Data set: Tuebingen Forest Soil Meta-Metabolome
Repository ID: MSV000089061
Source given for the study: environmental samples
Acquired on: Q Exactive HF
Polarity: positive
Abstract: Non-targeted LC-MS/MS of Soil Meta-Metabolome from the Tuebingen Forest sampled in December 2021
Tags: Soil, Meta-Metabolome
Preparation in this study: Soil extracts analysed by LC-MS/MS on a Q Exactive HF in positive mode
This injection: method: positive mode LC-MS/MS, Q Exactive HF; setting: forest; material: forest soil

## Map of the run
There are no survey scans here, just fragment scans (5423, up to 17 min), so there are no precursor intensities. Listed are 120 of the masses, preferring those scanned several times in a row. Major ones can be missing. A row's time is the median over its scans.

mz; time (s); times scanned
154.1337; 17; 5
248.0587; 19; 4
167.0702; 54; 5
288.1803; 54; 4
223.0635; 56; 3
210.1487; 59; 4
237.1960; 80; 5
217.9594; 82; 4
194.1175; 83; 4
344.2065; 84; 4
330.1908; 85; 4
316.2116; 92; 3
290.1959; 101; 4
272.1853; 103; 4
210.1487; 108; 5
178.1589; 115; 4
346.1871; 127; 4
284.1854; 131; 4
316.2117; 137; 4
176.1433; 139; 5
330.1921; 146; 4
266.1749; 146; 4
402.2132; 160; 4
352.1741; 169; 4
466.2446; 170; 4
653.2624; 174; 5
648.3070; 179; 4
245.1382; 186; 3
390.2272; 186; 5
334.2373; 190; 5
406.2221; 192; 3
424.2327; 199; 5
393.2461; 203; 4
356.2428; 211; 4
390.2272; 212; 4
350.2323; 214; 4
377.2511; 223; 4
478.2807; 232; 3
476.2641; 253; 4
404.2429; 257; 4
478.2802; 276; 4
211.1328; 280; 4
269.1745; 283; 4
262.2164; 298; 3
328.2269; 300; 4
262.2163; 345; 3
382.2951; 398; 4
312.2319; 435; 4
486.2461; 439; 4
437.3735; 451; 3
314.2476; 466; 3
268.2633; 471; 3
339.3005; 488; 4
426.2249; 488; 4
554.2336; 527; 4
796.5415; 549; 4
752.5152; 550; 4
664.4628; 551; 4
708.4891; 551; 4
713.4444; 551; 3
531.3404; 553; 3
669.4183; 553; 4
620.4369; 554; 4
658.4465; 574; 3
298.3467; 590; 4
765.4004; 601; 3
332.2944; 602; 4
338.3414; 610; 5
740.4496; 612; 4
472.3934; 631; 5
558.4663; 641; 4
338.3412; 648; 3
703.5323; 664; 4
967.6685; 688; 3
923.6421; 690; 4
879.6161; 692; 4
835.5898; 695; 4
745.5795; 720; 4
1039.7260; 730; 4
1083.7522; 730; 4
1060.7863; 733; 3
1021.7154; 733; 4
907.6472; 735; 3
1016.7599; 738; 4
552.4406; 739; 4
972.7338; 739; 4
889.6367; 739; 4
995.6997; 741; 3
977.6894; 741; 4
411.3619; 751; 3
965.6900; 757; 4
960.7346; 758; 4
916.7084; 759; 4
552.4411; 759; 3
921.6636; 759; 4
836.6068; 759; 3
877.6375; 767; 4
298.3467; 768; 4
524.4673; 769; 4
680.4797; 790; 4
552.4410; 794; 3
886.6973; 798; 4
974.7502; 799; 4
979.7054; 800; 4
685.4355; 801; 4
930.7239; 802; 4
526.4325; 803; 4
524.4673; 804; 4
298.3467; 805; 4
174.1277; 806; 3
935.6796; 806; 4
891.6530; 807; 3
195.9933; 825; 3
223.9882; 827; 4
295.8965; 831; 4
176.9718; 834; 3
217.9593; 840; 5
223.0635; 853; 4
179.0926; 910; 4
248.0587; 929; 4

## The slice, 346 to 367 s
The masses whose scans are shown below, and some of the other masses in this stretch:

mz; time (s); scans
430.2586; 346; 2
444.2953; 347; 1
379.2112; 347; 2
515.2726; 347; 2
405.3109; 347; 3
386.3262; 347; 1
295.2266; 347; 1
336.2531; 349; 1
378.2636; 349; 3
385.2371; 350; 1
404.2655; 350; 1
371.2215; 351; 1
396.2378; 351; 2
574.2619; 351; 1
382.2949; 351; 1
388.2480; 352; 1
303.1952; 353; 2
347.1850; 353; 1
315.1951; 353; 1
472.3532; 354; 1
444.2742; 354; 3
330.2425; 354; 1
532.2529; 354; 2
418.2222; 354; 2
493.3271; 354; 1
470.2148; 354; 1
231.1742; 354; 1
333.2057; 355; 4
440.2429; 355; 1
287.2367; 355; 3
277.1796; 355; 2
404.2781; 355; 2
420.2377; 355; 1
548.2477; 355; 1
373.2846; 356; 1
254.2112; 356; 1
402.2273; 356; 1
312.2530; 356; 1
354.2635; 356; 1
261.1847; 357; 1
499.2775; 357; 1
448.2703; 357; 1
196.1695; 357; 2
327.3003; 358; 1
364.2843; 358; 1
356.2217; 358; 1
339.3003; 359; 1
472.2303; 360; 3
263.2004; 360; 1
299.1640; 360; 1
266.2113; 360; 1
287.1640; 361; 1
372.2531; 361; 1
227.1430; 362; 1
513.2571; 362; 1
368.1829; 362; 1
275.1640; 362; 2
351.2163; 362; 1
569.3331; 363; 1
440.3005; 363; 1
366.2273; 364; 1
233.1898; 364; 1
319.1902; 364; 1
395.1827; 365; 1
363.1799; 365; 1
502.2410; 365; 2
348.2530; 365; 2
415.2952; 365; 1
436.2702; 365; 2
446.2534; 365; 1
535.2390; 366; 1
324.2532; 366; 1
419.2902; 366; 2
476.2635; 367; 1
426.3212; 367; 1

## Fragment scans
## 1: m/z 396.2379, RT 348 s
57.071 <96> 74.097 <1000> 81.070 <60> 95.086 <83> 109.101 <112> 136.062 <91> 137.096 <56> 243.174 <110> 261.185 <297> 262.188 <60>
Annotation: Composition C21H34NO6+; not identified further.

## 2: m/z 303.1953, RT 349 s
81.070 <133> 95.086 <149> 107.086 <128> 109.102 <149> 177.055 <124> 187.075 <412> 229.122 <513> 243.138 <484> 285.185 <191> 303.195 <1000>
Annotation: Composition C19H27O3+; not identified further.

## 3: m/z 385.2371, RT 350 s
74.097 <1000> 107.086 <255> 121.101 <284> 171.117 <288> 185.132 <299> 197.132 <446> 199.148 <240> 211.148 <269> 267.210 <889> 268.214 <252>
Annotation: Composition C24H33O4+; not identified further.

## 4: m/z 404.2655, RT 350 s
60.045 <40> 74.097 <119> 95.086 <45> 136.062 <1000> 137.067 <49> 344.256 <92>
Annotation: Low-mass fragments fit 74.097 C4H12N+. No formula scored well. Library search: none.

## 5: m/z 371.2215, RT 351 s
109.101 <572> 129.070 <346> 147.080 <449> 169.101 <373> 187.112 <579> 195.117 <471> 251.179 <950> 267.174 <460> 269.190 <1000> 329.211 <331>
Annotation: Composition C23H31O4+; not identified further. Likely class: Prenol lipids.

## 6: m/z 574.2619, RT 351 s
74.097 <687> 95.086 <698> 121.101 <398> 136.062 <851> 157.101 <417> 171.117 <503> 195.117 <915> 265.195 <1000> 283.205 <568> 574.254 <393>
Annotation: Low-mass fragments fit 95.086 C7H11+, 74.097 C4H12N+. No formula scored well. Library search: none.

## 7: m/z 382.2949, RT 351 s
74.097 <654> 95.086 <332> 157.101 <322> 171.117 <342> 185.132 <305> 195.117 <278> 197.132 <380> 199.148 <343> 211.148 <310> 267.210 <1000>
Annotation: Tentative composition C22H40NO4+.

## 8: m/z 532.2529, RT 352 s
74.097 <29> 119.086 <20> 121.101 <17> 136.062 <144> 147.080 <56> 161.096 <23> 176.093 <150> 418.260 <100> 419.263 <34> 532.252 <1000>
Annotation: Low-mass fragments fit 161.096 C11H13O+, 147.080 C10H11O+, 119.086 C9H11+. No formula scored well. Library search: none.

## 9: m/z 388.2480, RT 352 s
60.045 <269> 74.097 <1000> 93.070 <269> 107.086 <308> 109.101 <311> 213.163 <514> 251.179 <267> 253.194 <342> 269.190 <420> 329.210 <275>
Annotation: Tentative composition C23H34NO4+.

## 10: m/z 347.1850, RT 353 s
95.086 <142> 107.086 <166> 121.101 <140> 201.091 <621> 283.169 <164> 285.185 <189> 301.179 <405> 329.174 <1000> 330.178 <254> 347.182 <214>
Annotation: Neutral losses: H2O to 329.174, CH2O2 to 301.179, CH2O2 + H2O to 283.169. Composition C20H27O5+; not identified further. This scan alone may not settle the call.

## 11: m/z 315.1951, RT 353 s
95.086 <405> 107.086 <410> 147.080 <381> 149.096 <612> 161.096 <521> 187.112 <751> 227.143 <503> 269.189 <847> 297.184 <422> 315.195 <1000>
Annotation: Composition C20H27O3+; not identified further.
Chance of each structure for C20H26O3 [M+H]+: 12-Oxograndiflorenic acid, C=C1CC23CCC4C(C)(C(=O)O)CCCC4(C)C2=CC(=O)C1C3 (0.04); CC(C)c1ccc2c(c1)C(=O)CC1C(C)(C(=O)O)CCCC21C (0.04); C=CC1(C)C=C2CCC3C(C)(C(=O)O)CCCC3(C)C2=CC1=O (in silico) (0.04); something else (0.88)

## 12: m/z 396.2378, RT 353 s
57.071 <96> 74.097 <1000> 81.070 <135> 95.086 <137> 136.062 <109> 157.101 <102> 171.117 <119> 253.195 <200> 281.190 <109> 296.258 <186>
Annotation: Composition C21H34NO6+; not identified further.

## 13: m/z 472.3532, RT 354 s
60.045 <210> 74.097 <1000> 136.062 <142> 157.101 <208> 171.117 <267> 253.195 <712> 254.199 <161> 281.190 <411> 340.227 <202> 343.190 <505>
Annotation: Low-mass fragments fit 74.097 C4H12N+. Candidate ion formulas, none certain: C28H46N3O3+ 0.44. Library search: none.

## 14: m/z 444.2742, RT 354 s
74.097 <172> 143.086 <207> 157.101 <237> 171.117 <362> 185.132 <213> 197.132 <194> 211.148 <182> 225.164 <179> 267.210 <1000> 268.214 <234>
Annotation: Tentative composition C26H38NO5+.

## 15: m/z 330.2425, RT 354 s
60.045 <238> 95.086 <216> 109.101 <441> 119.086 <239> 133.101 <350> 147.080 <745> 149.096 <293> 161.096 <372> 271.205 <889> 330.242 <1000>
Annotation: Tentative composition C21H32NO2+.

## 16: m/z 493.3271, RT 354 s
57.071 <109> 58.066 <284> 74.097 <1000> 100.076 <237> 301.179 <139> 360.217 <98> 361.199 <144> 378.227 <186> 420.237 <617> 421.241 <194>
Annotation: Low-mass fragments fit 100.076 C5H10NO+, 74.097 C4H12N+. Candidate ion formulas, none certain: C27H45N2O6+ 0.33. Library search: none.

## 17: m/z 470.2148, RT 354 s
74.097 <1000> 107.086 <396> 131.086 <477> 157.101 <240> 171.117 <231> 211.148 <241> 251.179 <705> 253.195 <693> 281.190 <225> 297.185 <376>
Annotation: Tentative composition C24H33NNaO7+. This ion alone may not settle the call.

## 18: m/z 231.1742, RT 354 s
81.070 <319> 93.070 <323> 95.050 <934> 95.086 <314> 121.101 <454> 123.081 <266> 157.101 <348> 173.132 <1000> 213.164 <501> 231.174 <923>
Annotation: Composition C16H23O+; not identified further.

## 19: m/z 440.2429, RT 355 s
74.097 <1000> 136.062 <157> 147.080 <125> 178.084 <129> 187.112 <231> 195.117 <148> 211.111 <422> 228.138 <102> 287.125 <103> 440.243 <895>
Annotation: Tentative composition C26H34NO5+.

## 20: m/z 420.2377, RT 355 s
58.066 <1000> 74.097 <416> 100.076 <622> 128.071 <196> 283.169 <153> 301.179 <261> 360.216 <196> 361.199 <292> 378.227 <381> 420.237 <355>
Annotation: Neutral losses: C2H2O to 378.227, C2H4O2 to 360.216. Tentative composition C23H34NO6+.

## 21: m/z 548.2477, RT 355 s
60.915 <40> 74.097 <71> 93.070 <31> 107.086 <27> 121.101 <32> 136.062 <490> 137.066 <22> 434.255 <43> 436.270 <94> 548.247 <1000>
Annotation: Low-mass fragments fit 107.086 C8H11+, 93.070 C7H9+, 74.097 C4H12N+. No formula scored well. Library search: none.

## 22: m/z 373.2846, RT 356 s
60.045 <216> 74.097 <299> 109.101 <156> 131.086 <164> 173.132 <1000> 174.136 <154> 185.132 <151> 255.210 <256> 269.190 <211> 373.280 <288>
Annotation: Composition C23H37N2O2+; not identified further. This ion alone may not settle the call.

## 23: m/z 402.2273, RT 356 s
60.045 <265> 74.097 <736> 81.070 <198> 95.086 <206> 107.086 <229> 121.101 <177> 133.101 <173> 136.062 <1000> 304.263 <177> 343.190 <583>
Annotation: Composition C23H32NO5+; not identified further. This scan alone may not settle the call.

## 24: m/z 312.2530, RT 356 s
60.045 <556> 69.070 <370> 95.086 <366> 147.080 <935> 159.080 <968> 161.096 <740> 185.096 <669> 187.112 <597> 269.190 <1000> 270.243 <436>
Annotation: Neutral losses: C2H2O to 270.243. Tentative composition C18H34NO3+.

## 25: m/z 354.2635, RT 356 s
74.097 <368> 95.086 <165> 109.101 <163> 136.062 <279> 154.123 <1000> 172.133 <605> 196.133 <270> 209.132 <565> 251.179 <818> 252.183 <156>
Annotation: C20H36NO4+; most likely C20H35NO4 as [M+H]+. No structure assigned.

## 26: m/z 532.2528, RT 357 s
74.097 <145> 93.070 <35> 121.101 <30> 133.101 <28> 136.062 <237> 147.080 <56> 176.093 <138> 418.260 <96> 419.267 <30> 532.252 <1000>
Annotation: Low-mass fragments fit 147.080 C10H11O+, 93.070 C7H9+, 74.097 C4H12N+. No formula scored well. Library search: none.

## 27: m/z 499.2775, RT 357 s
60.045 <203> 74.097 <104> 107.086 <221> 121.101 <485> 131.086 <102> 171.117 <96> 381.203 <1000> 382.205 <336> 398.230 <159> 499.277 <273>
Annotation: Low-mass fragments fit 107.086 C8H11+, 74.097 C4H12N+. No formula scored well. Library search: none.

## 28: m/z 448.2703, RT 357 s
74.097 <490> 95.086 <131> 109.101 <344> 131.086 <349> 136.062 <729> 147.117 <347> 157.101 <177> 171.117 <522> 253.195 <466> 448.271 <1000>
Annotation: Low-mass fragments fit 109.101 C8H13+, 95.086 C7H11+, 74.097 C4H12N+. No formula scored well. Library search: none.

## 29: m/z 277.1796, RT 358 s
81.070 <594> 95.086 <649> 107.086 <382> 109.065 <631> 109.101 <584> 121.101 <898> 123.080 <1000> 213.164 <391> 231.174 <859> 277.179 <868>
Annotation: Composition C17H25O3+; not identified further.
Chance of each structure for C17H24O3 [M+H]+: 13-Keto-8(14)-Podocarpen-18-oic acid, CC1(C(=O)O)CCCC2(C)C3CCC(=O)C=C3CCC12 (0.25); something else (0.75)

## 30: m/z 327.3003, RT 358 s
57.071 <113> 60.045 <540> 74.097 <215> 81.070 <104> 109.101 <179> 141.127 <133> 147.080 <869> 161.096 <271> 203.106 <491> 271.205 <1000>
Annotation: Tentative composition C19H39N2O2+. The call may need more than this one scan.

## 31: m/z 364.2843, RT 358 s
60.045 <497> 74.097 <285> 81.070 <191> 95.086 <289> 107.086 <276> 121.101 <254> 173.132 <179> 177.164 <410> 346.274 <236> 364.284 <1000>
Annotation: Composition C22H38NO3+; not identified further.

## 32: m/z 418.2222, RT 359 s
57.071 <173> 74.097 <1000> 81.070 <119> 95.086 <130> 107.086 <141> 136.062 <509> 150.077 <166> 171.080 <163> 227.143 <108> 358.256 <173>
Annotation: Composition C23H32NO6+; not identified further. This scan alone may not settle the call.

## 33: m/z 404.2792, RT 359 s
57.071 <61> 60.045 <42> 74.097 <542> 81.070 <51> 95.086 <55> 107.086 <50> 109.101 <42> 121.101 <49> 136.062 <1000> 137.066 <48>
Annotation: Composition C24H38NO4+; not identified further. This scan alone may not settle the call.

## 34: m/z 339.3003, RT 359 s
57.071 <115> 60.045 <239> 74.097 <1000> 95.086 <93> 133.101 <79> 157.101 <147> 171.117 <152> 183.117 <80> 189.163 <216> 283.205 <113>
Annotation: Low-mass fragments fit 95.086 C7H11+, 74.097 C4H12N+. Candidate ion formulas, none certain: C20H39N2O2+ 0.43. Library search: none.

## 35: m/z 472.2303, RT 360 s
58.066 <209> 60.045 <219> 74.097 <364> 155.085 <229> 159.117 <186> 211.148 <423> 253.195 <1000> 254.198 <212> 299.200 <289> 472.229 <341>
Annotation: Low-mass fragments fit 155.085 C12H11+, 74.097 C4H12N+. No formula scored well. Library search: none.

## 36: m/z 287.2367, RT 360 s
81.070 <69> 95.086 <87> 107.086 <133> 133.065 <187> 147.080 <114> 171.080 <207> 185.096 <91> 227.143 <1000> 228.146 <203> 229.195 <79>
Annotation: Tentative composition C20H31O+. Some main peaks are unassigned, so the spectrum may be mixed.

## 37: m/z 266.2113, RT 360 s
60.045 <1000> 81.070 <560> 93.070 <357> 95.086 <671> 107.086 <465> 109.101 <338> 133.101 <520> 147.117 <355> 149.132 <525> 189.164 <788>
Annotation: C16H28NO2+; most likely C16H27NO2 as [M+H]+. No structure assigned.

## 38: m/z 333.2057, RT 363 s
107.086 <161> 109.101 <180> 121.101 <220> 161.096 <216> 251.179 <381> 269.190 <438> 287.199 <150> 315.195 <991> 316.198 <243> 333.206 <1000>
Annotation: Composition C20H29O4+; not identified further.

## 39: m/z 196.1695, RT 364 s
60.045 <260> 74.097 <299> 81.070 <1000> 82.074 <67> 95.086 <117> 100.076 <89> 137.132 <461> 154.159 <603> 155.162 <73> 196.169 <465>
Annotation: Neutral losses: C2H2O to 154.159. C12H22NO+; most likely C12H21NO as [M+H]+. No structure assigned.

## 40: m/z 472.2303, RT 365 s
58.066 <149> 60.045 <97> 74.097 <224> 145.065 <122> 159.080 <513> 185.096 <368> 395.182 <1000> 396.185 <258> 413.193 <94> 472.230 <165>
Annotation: Low-mass fragments fit 159.080 C11H11O+, 145.065 C10H9O+, 74.097 C4H12N+. Candidate ion formulas, none certain: C24H35NNaO7+ 0.17. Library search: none.

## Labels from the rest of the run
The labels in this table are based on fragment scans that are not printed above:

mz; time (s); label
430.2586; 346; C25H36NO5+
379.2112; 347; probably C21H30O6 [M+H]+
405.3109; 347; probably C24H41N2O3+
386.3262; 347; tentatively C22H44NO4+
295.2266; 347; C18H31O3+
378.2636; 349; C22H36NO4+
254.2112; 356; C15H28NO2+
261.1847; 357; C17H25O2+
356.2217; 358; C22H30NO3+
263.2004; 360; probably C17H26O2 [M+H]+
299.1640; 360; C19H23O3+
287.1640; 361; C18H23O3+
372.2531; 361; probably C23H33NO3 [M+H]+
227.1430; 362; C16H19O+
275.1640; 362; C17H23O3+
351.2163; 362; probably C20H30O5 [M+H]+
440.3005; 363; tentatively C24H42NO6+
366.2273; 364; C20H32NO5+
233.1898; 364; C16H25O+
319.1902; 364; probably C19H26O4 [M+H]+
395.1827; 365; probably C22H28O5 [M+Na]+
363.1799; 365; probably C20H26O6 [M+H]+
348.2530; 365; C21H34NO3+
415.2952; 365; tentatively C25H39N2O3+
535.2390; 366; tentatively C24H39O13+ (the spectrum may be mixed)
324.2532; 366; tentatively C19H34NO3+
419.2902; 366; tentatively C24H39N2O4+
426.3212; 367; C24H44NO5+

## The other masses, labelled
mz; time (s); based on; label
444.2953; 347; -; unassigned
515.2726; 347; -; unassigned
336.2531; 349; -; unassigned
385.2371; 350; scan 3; C24H33O4+
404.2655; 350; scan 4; unassigned
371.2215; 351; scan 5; C23H31O4+
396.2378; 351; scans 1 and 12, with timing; probably [M+NH4]+ of the molecule that gives 379.2112 (C21H30O6)
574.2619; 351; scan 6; unassigned
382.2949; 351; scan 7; tentatively C22H40NO4+
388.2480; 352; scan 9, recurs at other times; tentatively C23H34NO4+ (perhaps background, or a peak's tail)
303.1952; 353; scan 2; C19H27O3+
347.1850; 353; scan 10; probably C20H27O5+
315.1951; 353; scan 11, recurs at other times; C20H27O3+ (perhaps background, or a peak's tail)
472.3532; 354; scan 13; unassigned
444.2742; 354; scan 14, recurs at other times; tentatively C26H38NO5+ (perhaps background, or a peak's tail)
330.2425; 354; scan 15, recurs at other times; tentatively C21H32NO2+ (perhaps background, or a peak's tail)
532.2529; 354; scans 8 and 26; unassigned
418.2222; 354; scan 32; probably C23H32NO6+
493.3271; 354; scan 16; unassigned
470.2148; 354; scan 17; tentatively C24H33NNaO7+
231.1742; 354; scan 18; C16H23O+
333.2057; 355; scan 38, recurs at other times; C20H29O4+ (perhaps background, or a peak's tail)
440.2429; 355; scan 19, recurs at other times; tentatively C26H34NO5+ (perhaps background, or a peak's tail)
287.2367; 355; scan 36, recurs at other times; tentatively C20H31O+ (the spectrum may be mixed) (perhaps background, or a peak's tail)
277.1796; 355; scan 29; C17H25O3+
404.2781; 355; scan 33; probably C24H38NO4+
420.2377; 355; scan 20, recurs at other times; tentatively C23H34NO6+ (perhaps background, or a peak's tail)
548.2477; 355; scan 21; unassigned
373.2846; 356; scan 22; probably C23H37N2O2+
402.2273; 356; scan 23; probably C23H32NO5+
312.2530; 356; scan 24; tentatively C18H34NO3+
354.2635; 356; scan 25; probably C20H35NO4 [M+H]+
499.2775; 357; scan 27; unassigned
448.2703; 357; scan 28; unassigned
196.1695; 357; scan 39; probably C12H21NO [M+H]+
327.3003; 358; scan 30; tentatively C19H39N2O2+
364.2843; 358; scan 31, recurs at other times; C22H38NO3+ (perhaps background, or a peak's tail)
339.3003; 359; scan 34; unassigned
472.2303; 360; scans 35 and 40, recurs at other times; unassigned (perhaps background, or a peak's tail)
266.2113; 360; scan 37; probably C16H27NO2 [M+H]+
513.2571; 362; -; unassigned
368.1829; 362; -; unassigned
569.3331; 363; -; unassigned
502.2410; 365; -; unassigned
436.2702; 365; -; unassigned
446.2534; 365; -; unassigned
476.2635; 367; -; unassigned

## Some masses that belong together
- At 347 s, 2 masses probably come from one molecule, C21H30O6: 379.2112 [M+H]+ and 396.2378 [M+NH4]+.